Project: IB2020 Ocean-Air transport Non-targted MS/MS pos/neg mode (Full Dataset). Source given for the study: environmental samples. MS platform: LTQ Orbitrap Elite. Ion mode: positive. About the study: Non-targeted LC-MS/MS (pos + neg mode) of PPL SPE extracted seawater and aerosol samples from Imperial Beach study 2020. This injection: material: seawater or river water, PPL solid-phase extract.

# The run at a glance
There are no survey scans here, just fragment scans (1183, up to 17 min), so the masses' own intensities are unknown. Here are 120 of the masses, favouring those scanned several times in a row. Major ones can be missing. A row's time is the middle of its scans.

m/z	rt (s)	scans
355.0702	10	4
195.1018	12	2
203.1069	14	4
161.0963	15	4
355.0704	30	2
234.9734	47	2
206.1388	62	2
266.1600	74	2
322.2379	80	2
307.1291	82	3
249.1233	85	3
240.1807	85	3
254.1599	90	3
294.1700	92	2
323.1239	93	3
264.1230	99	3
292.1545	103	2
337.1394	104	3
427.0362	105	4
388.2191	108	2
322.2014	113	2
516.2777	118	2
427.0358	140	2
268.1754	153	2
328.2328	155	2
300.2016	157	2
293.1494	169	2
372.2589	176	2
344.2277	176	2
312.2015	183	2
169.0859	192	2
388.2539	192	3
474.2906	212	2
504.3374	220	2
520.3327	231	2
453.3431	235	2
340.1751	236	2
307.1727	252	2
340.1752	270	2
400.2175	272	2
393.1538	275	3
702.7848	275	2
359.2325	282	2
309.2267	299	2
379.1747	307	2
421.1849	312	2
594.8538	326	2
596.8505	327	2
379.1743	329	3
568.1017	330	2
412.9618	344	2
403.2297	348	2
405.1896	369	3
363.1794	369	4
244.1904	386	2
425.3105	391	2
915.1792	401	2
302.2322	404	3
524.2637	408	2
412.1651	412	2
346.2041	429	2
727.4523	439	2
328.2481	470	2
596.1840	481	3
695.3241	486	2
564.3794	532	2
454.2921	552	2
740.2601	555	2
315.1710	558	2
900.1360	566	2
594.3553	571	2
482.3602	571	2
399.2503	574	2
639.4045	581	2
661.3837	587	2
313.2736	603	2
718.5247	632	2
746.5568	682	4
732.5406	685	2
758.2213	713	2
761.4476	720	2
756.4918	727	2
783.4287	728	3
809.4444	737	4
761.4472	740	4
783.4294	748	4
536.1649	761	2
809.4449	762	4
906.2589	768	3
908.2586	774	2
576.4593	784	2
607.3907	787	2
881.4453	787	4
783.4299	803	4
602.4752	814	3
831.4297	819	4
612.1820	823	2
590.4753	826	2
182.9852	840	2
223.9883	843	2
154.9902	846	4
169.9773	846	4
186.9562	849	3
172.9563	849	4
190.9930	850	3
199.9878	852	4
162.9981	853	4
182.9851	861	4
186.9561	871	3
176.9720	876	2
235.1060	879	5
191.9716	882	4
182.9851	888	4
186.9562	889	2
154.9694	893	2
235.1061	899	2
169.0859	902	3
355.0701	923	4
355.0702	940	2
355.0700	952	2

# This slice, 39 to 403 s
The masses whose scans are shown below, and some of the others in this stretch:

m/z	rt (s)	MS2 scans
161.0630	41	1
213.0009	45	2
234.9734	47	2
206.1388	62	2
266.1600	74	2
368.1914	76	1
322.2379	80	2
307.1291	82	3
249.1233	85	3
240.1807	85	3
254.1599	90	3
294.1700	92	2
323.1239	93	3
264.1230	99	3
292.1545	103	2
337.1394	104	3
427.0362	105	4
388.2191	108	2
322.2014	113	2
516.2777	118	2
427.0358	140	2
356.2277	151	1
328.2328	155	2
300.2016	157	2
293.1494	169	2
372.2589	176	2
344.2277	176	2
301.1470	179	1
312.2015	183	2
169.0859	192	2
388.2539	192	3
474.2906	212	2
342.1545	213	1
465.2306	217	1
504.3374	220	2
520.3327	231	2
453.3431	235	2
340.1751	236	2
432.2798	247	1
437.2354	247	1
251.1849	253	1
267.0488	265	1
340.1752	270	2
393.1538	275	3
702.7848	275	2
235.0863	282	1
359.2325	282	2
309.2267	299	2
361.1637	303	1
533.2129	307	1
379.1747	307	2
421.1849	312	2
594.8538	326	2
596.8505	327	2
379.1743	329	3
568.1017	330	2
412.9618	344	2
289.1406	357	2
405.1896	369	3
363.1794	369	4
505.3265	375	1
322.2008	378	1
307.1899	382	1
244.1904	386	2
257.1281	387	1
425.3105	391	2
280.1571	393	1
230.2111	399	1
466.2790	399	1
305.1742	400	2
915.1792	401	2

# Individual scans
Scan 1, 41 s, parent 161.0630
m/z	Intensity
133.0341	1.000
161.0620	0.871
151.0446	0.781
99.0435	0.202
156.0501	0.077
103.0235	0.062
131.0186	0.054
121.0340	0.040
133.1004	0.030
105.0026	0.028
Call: Ion formula probably C7H13O2S+. This scan alone may not settle the call.

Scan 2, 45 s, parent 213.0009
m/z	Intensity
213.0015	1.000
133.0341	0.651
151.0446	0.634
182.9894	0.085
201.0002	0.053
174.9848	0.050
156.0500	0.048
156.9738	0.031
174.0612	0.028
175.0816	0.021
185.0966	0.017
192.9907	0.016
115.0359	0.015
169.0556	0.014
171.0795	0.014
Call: Mass differences fit CH2O to 182.9894, HPO3 to 133.0341. Formula: undetermined. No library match.

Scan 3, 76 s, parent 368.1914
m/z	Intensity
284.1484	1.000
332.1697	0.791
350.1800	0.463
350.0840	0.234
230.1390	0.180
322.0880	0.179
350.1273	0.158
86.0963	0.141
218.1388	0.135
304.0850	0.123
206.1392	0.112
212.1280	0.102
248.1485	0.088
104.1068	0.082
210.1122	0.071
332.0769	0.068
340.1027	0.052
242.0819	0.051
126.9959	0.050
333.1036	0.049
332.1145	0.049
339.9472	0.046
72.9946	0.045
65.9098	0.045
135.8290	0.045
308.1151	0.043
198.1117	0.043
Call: Ion C15H30NO9+, likely [M+H]+ of C15H29NO9; structure open. This scan alone may not settle the call. (p = 0.73).
Fragment ions:
350.1800 C15H28NO8+ (H2O lost)
332.1697 C15H26NO7+ (2 H2O lost)
284.1484 C14H22NO5+
248.1485 C11H22NO5+
218.1388 C10H20NO4+
198.1117 C10H16NO3+
104.1068 C5H14NO+
86.0963 C5H12N+

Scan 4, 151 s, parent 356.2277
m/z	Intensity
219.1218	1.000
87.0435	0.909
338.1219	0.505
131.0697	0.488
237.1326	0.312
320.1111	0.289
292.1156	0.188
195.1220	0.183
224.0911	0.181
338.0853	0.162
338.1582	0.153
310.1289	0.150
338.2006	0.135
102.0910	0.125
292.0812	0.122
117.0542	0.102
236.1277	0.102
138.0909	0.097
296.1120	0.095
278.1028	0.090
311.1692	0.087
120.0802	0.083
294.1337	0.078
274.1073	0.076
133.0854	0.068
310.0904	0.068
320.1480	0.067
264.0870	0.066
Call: Ion C15H34NO8+, likely [M+NH4]+ of C15H30O8; structure open.

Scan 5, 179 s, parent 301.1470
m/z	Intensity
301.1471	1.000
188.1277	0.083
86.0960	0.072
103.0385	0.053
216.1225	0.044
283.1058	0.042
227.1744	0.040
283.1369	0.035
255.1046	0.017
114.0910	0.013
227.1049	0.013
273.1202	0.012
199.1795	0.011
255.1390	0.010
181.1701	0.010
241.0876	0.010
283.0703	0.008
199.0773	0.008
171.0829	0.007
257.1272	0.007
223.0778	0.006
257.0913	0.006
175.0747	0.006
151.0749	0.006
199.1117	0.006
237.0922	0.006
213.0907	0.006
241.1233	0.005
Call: Mass differences fit C2H6O to 255.1046. By mass alone: 151.0749 C9H11O2+, 114.0910 C6H12NO+, 103.0385 C4H7O3+, 86.0960 C5H12N+. Commonly read as 86.0960 (leucine or isoleucine immonium), though other structures fit. Formula: undetermined. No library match.

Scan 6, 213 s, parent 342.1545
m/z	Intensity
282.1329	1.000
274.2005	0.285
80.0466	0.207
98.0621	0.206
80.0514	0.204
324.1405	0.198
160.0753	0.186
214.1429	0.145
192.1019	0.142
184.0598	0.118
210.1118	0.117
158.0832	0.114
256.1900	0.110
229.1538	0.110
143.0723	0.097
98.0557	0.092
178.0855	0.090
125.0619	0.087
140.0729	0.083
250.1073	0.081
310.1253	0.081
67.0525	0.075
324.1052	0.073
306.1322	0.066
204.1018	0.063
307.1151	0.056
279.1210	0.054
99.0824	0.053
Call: Ion formula C16H24NO7+; adduct and structure open. This scan alone may not settle the call. (p = 0.97).
Fragment ions:
306.1322 C16H20NO5+ (2 H2O lost)
282.1329 C14H20NO5+ (C2H4O2 lost)
279.1210 C15H19O5+ (CH5NO2 lost)
250.1073 C13H16NO4+ (C3H8O3 lost)
214.1429 C11H20NO3+
210.1118 C11H16NO3+
204.1018 C12H14NO2+
192.1019 C11H14NO2+
184.0598 C8H10NO4+
178.0855 C10H12NO2+
160.0753 C10H10NO+

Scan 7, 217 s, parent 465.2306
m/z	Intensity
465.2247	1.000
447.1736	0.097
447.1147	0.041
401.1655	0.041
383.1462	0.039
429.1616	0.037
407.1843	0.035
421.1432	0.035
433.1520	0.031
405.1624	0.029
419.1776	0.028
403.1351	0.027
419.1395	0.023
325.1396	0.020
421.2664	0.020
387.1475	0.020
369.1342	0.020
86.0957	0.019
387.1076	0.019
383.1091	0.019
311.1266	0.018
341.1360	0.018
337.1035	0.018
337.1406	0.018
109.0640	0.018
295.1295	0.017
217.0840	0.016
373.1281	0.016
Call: By mass alone: 109.0640 C7H9O+, 86.0957 C5H12N+. Commonly read as 86.0957 (leucine or isoleucine immonium), though other structures fit. Formula: undetermined. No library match.

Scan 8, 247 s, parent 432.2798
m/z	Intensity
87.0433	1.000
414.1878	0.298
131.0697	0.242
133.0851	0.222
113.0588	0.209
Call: Likely Nonaethylene glycol, OCCOCCOCCOCCOCCOCCOCCOCCOCCO (C18H38O10, [M+NH4]+). (p = 0.73). Class: Organooxygen compounds. This scan alone may not settle the call.
Structure candidates for C18H38O10 [M+NH4]+, most likely first:
Nonaethylene glycol, OCCOCCOCCOCCOCCOCCOCCOCCOCCO 0.73
none of these 0.27
Fragment ions:
133.0851 C6H13O3+ (piece *CCOCCOCCO)
131.0697 C6H11O3+
113.0588 C6H9O2+
87.0433 C4H7O2+

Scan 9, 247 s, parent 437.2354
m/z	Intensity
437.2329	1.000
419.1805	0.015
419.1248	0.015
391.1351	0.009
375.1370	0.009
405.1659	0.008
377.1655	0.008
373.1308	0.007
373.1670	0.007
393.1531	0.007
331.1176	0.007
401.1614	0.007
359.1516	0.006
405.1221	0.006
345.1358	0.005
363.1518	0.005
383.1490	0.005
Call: Elutes with scan 8, and the two masses fit one molecule, C18H38O10, as [M+NH4]+ there and [M+Na]+ here. The ion is then C18H38NaO10+.

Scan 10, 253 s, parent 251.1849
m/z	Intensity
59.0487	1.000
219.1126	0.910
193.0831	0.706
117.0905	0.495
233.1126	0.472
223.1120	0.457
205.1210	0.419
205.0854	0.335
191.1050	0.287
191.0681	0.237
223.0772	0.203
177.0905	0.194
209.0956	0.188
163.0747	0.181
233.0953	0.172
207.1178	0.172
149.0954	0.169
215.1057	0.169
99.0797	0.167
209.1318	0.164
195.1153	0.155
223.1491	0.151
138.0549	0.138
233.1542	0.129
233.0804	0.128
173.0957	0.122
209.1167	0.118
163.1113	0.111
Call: Ion formula C12H27O5+; adduct and structure open. This scan alone may not settle the call.

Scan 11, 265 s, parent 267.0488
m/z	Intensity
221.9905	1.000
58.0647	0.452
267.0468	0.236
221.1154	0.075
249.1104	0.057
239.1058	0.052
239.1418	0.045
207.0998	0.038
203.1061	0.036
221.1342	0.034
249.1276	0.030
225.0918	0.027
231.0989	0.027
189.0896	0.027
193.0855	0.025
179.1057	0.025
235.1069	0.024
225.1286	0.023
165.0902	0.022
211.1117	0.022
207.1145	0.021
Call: Tentatively 5-Bromo-DMT, CN(C)CCc1c[nH]c2ccc(Br)cc12 (C12H15BrN2, [M+H]+). (p = 0.52). Class: Indoles and derivatives.
Structure candidates for C12H15BrN2 [M+H]+, most likely first:
5-Bromo-DMT, CN(C)CCc1c[nH]c2ccc(Br)cc12 0.52
2-(6-bromo-1H-indol-3-yl)-N,N-dimethylethanamine, CN(C)CCc1c[nH]c2cc(Br)ccc12 0.10
none of these 0.38
Fragment ions:
267.0468 precursor
221.9905 C10H9BrN+ (C2H7N lost)
58.0647 C3H8N+

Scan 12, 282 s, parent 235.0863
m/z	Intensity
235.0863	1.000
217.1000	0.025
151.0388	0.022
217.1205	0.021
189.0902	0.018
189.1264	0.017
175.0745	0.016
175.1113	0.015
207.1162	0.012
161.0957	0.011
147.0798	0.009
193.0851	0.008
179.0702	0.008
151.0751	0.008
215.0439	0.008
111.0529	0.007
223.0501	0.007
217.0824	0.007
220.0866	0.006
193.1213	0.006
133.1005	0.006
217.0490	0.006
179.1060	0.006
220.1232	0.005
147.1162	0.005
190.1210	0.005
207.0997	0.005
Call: By mass alone: 147.1162 C11H15+, 133.1005 C10H13+. Formula: undetermined. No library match.

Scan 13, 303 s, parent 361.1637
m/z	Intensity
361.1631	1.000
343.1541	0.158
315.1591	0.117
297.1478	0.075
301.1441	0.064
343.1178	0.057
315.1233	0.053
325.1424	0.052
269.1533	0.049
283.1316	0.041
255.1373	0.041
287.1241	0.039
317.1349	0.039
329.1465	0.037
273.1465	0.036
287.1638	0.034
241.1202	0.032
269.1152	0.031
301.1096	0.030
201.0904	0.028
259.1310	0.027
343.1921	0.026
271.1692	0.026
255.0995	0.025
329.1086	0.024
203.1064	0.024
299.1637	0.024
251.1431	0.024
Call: Ion C20H25O6+, likely [M+H]+ of C20H24O6; structure open.

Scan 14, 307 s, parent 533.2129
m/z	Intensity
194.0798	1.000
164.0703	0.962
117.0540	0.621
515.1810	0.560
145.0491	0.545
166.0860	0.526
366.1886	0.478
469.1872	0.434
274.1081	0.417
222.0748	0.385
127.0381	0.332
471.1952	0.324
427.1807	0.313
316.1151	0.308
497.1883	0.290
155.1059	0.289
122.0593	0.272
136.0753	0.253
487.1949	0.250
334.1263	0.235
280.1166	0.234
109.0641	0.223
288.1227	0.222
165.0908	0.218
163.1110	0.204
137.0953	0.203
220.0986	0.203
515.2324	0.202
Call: Ion C26H33N2O10+, likely [M+H]+ of C26H32N2O10; structure open. (p = 0.73). Class: Carboxylic acids and derivatives. This scan alone may not settle the call.
Structure candidates for C26H32N2O10 [M+H]+, most likely first:
COC(=O)CN(CC(=O)OC)c1ccccc1OCCOc1ccccc1N(CC(=O)OC)CC(=O)OC 0.29
none of these 0.71
Fragment ions:
497.1883 C26H29N2O8+ (2 H2O lost)
427.1807 C20H29NO9+•
366.1886 C19H28NO6+
334.1263 C17H20NO6+
316.1151 C14H20O8+•
288.1227 C16H18NO4+
280.1166 C14H18NO5+
274.1081 C18H14N2O+•
222.0748 C11H12NO4+
220.0986 C15H12N2+•
194.0798 C10H12NO3+
166.0860 C9H12NO2+
165.0908 C10H13O2+
164.0703 C9H10NO2+
163.1110 C11H15O+
155.1059 C9H15O2+
145.0491 C6H9O4+
137.0953 C9H13O+
136.0753 C8H10NO+
127.0381 C6H7O3+
122.0593 C7H8NO+
117.0540 C5H9O3+
109.0641 C7H9O+

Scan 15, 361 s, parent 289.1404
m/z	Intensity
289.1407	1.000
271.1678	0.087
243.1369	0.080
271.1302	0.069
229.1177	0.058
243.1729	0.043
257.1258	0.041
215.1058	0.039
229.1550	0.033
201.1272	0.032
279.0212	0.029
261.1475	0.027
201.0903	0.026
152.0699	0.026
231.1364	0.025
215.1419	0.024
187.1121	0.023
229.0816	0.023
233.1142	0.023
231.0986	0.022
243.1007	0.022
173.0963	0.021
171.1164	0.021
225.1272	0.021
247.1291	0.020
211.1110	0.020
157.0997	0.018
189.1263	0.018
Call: Ion formula probably C15H22NaO4+. (p = 0.60).
Fragment ions:
289.1407 precursor
271.1302 C15H20NaO3+ (H2O lost)
247.1291 C13H20NaO3+ (C2H2O lost)
233.1142 C12H18NaO3+ (C3H4O lost)
231.1364 C15H19O2+
231.0986 C12H16NaO3+ (C3H6O lost)
229.0816 C12H14NaO3+ (C3H8O lost)
215.1419 C15H19O+
215.1058 C14H15O2+
211.1110 C15H15O+
201.1272 C14H17O+
201.0903 C13H13O2+
189.1263 C13H17O+
173.0963 C12H13O+
171.1164 C13H15+
157.0997 C12H13+

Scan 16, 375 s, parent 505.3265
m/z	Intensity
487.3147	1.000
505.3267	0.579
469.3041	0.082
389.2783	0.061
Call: Ion formula C28H45N2O6+; adduct and structure open. (p = 0.97).
Fragment ions:
505.3267 precursor
487.3147 C28H43N2O5+ (H2O lost)
469.3041 C28H41N2O4+ (2 H2O lost)
389.2783 C23H37N2O3+

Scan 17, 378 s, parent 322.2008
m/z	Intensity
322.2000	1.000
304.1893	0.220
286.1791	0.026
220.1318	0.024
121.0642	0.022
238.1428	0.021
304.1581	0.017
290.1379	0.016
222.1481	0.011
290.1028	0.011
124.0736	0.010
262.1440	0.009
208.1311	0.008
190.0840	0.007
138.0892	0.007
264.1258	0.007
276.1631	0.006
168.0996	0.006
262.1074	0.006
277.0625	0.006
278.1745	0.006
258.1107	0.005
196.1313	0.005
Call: Ion formula C18H28NO4+; adduct and structure open. (p = 1.00).
Fragment ions:
322.2000 precursor
304.1893 C18H26NO3+ (H2O lost)
286.1791 C18H24NO2+ (2 H2O lost)
238.1428 C13H20NO3+ (C5H8O lost)
222.1481 C13H20NO2+
220.1318 C13H18NO2+
121.0642 C8H9O+

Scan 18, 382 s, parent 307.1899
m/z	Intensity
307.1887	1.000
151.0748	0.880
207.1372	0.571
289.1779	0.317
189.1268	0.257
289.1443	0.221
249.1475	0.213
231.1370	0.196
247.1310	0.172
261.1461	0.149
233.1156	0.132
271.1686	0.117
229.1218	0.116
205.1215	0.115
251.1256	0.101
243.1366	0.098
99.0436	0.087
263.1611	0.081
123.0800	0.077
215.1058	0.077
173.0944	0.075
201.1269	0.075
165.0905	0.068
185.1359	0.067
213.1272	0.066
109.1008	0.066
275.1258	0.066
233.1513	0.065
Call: Ion formula C18H27O4+; adduct and structure open. (p = 1.00).
Fragment ions:
307.1887 precursor
289.1779 C18H25O3+ (H2O lost)
271.1686 C18H23O2+ (2 H2O lost)
249.1475 C15H21O3+ (C3H6O lost)
247.1310 C15H19O3+ (C3H8O lost)
243.1366 C16H19O2+
233.1156 C14H17O3+ (C4H10O lost)
231.1370 C15H19O2+ (C3H8O2 lost)
229.1218 C15H17O2+
213.1272 C15H17O+
207.1372 C13H19O2+
205.1215 C13H17O2+
201.1269 C14H17O+
189.1268 C13H17O+
165.0905 C10H13O2+
151.0748 C9H11O2+
123.0800 C8H11O+
109.1008 C8H13+
99.0436 C5H7O2+

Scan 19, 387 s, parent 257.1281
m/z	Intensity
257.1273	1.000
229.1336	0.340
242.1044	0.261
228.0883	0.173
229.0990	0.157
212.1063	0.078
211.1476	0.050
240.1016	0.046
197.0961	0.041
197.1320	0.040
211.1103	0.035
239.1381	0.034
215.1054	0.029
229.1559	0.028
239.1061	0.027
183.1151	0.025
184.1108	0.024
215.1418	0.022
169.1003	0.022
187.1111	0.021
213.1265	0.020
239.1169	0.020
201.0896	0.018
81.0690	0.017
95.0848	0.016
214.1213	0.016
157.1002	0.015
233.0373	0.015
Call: Ion formula C15H17N2O2+; adduct and structure open. (p = 1.00).
Fragment ions:
257.1273 precursor
242.1044 C14H14N2O2+•
240.1016 C15H14NO2+ (NH3 lost)
239.1169 C15H15N2O+ (H2O lost)
229.1336 C14H17N2O+ (CO lost)
228.0883 C13H12N2O2+•
215.1054 C14H15O2+ (CH2N2 lost)
214.1213 C14H16NO+ (HNCO lost)
212.1063 C14H14NO+ (CH3NO lost)
201.0896 C13H13O2+ (C2H4N2 lost)
197.0961 C14H13O+ (CH4N2O lost)
187.1111 C13H15O+ (C2H2N2O lost)
184.1108 C13H14N+ (C2H3NO2 lost)
183.1151 C14H15+ (CH2N2O2 lost)
169.1003 C13H13+ (C2H4N2O2 lost)
157.1002 C12H13+
95.0848 C7H11+
81.0690 C6H9+

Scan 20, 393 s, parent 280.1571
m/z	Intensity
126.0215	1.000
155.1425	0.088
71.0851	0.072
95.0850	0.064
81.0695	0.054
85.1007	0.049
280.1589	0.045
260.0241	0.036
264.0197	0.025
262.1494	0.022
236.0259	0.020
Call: Ion C12H26NO4S+, likely [M+H]+ of C12H25NO4S; structure open. (p = 0.98). Class: Fatty Acyls.
Fragment ions:
280.1589 precursor
155.1425 C10H19O+
126.0215 C2H8NO3S+
95.0850 C7H11+
85.1007 C6H13+
81.0695 C6H9+
71.0851 C5H11+

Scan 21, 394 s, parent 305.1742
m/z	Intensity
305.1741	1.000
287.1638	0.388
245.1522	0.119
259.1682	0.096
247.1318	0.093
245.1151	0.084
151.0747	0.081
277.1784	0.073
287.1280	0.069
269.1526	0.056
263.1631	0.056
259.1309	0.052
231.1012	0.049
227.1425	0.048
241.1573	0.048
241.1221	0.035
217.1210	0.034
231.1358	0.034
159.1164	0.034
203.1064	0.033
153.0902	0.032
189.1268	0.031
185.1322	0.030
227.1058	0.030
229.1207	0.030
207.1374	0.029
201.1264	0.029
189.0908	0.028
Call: Ion formula C18H25O4+; adduct and structure open. (p = 1.00).
Fragment ions:
305.1741 precursor
287.1638 C18H23O3+ (H2O lost)
277.1784 C17H25O3+ (CO lost)
269.1526 C18H21O2+ (2 H2O lost)
263.1631 C16H23O3+ (C2H2O lost)
259.1682 C17H23O2+ (CH2O2 lost)
259.1309 C16H19O3+ (C2H6O lost)
247.1318 C15H19O3+ (C3H6O lost)
245.1522 C16H21O2+ (C2H4O2 lost)
241.1573 C17H21O+ (CH2O2 + H2O lost)
241.1221 C16H17O2+
231.1012 C14H15O3+ (C4H10O lost)
229.1207 C15H17O2+ (C3H8O2 lost)
227.1425 C16H19O+ (C2H6O3 lost)
227.1058 C15H15O2+
217.1210 C14H17O2+ (C4H8O2 lost)
207.1374 C13H19O2+ (C5H6O2 lost)
203.1064 C13H15O2+
201.1264 C14H17O+
189.1268 C13H17O+
189.0908 C12H13O2+
185.1322 C14H17+
159.1164 C12H15+
153.0902 C9H13O2+
151.0747 C9H11O2+

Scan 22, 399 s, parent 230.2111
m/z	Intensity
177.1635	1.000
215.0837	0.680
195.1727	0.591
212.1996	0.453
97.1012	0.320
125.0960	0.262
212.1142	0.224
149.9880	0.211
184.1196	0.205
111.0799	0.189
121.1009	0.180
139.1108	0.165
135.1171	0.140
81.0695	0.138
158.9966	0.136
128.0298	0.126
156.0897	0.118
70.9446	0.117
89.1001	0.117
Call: Ion formula C13H28NO2+; adduct and structure open. (p = 1.00).
Fragment ions:
212.1996 C13H26NO+ (H2O lost)
195.1727 C13H23O+ (H2O + NH3 lost)
177.1635 C13H21+ (2 H2O + NH3 lost)
135.1171 C10H15+
125.0960 C8H13O+
121.1009 C9H13+
111.0799 C7H11O+
97.1012 C7H13+
81.0695 C6H9+

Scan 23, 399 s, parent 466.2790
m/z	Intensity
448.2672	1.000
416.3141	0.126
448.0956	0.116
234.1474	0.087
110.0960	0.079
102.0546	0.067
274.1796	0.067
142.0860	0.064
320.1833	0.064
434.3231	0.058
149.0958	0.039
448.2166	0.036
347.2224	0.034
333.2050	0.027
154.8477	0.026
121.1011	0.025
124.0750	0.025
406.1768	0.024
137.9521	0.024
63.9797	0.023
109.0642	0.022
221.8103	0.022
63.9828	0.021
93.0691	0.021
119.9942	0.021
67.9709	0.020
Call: Ion formula probably C25H40NO7+. (p = 0.70).
Fragment ions:
448.2672 C25H38NO6+ (H2O lost)
320.1833 C18H26NO4+
274.1796 C17H24NO2+
234.1474 C14H20NO2+
142.0860 C7H12NO2+
110.0960 C7H12N+
102.0546 C4H8NO2+

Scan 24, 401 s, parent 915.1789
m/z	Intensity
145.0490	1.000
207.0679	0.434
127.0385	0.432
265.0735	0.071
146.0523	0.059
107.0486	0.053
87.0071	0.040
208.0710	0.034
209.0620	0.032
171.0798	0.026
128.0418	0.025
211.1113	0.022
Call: By mass alone: 145.0490 C6H9O4+, 127.0385 C6H7O3+, 107.0486 C7H7O+. Formula: undetermined. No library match.

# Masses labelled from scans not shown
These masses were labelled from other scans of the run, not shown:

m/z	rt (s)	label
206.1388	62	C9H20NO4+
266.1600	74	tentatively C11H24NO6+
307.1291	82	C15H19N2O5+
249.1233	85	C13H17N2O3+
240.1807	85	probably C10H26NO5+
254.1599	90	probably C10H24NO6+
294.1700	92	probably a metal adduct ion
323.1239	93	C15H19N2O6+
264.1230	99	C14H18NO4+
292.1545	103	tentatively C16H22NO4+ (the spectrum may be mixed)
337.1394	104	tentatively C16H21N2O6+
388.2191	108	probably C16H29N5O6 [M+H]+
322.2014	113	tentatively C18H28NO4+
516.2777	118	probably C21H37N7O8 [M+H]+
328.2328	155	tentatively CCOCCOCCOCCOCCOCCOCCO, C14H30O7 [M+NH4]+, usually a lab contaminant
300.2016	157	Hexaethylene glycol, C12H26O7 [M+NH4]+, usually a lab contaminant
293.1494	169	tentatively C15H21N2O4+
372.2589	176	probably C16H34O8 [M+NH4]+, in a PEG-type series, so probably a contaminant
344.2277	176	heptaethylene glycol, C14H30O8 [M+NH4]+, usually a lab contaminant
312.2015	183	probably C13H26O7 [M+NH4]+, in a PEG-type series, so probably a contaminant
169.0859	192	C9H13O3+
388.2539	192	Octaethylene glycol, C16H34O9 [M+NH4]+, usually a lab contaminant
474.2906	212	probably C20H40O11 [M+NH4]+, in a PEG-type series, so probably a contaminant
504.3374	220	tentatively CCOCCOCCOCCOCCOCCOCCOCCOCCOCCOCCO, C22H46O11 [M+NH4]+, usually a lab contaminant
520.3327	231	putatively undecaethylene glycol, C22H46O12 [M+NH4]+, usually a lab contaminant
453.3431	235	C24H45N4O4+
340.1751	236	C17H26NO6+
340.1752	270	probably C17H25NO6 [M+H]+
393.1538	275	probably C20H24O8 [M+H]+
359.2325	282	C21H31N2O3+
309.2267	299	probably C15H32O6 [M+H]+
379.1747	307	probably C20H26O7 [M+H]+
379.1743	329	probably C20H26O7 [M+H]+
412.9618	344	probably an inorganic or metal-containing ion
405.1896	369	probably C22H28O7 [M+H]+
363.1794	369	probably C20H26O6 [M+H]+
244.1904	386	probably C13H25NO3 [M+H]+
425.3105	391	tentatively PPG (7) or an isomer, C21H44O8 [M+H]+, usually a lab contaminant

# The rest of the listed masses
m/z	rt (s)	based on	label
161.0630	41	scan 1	tentatively C7H13O2S+
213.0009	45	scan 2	unassigned
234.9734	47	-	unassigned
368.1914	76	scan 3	probably C15H29NO9 [M+H]+
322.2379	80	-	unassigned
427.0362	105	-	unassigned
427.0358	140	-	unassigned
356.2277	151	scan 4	probably C15H30O8 [M+NH4]+, in a PEG-type series, so probably a contaminant
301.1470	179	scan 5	unassigned
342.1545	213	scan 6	probably C16H24NO7+
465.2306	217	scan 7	unassigned
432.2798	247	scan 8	likely Nonaethylene glycol, C18H38O10 [M+NH4]+, usually a lab contaminant
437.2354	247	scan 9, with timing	probably [M+Na]+ of the molecule that gives 432.2798 (likely Nonaethylene glycol), usually a lab contaminant
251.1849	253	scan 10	probably C12H27O5+
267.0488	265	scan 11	tentatively 5-Bromo-DMT, C12H15BrN2 [M+H]+
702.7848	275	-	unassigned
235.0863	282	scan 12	unassigned
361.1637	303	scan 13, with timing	probably [M+H-H2O]+ of the molecule that gives 379.1747 (C20H26O7)
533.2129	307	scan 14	probably C26H32N2O10 [M+H]+
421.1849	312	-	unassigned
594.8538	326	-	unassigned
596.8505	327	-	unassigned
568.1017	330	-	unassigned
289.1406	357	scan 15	tentatively C15H22NaO4+
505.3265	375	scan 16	C28H45N2O6+
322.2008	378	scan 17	C18H28NO4+
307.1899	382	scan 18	C18H27O4+
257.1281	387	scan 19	C15H17N2O2+
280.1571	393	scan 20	probably C12H25NO4S [M+H]+
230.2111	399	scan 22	C13H28NO2+
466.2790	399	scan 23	tentatively C25H40NO7+
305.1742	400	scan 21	C18H25O4+
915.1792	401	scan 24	unassigned

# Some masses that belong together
- At 247 s, 2 masses probably come from one molecule, likely Nonaethylene glycol (C18H38O10), usually a lab contaminant: 432.2798 [M+NH4]+ and 437.2354 [M+Na]+.
- At 307 s, 2 masses probably come from one molecule, C20H26O7: 379.1747 [M+H]+ and 361.1637 [M+H-H2O]+.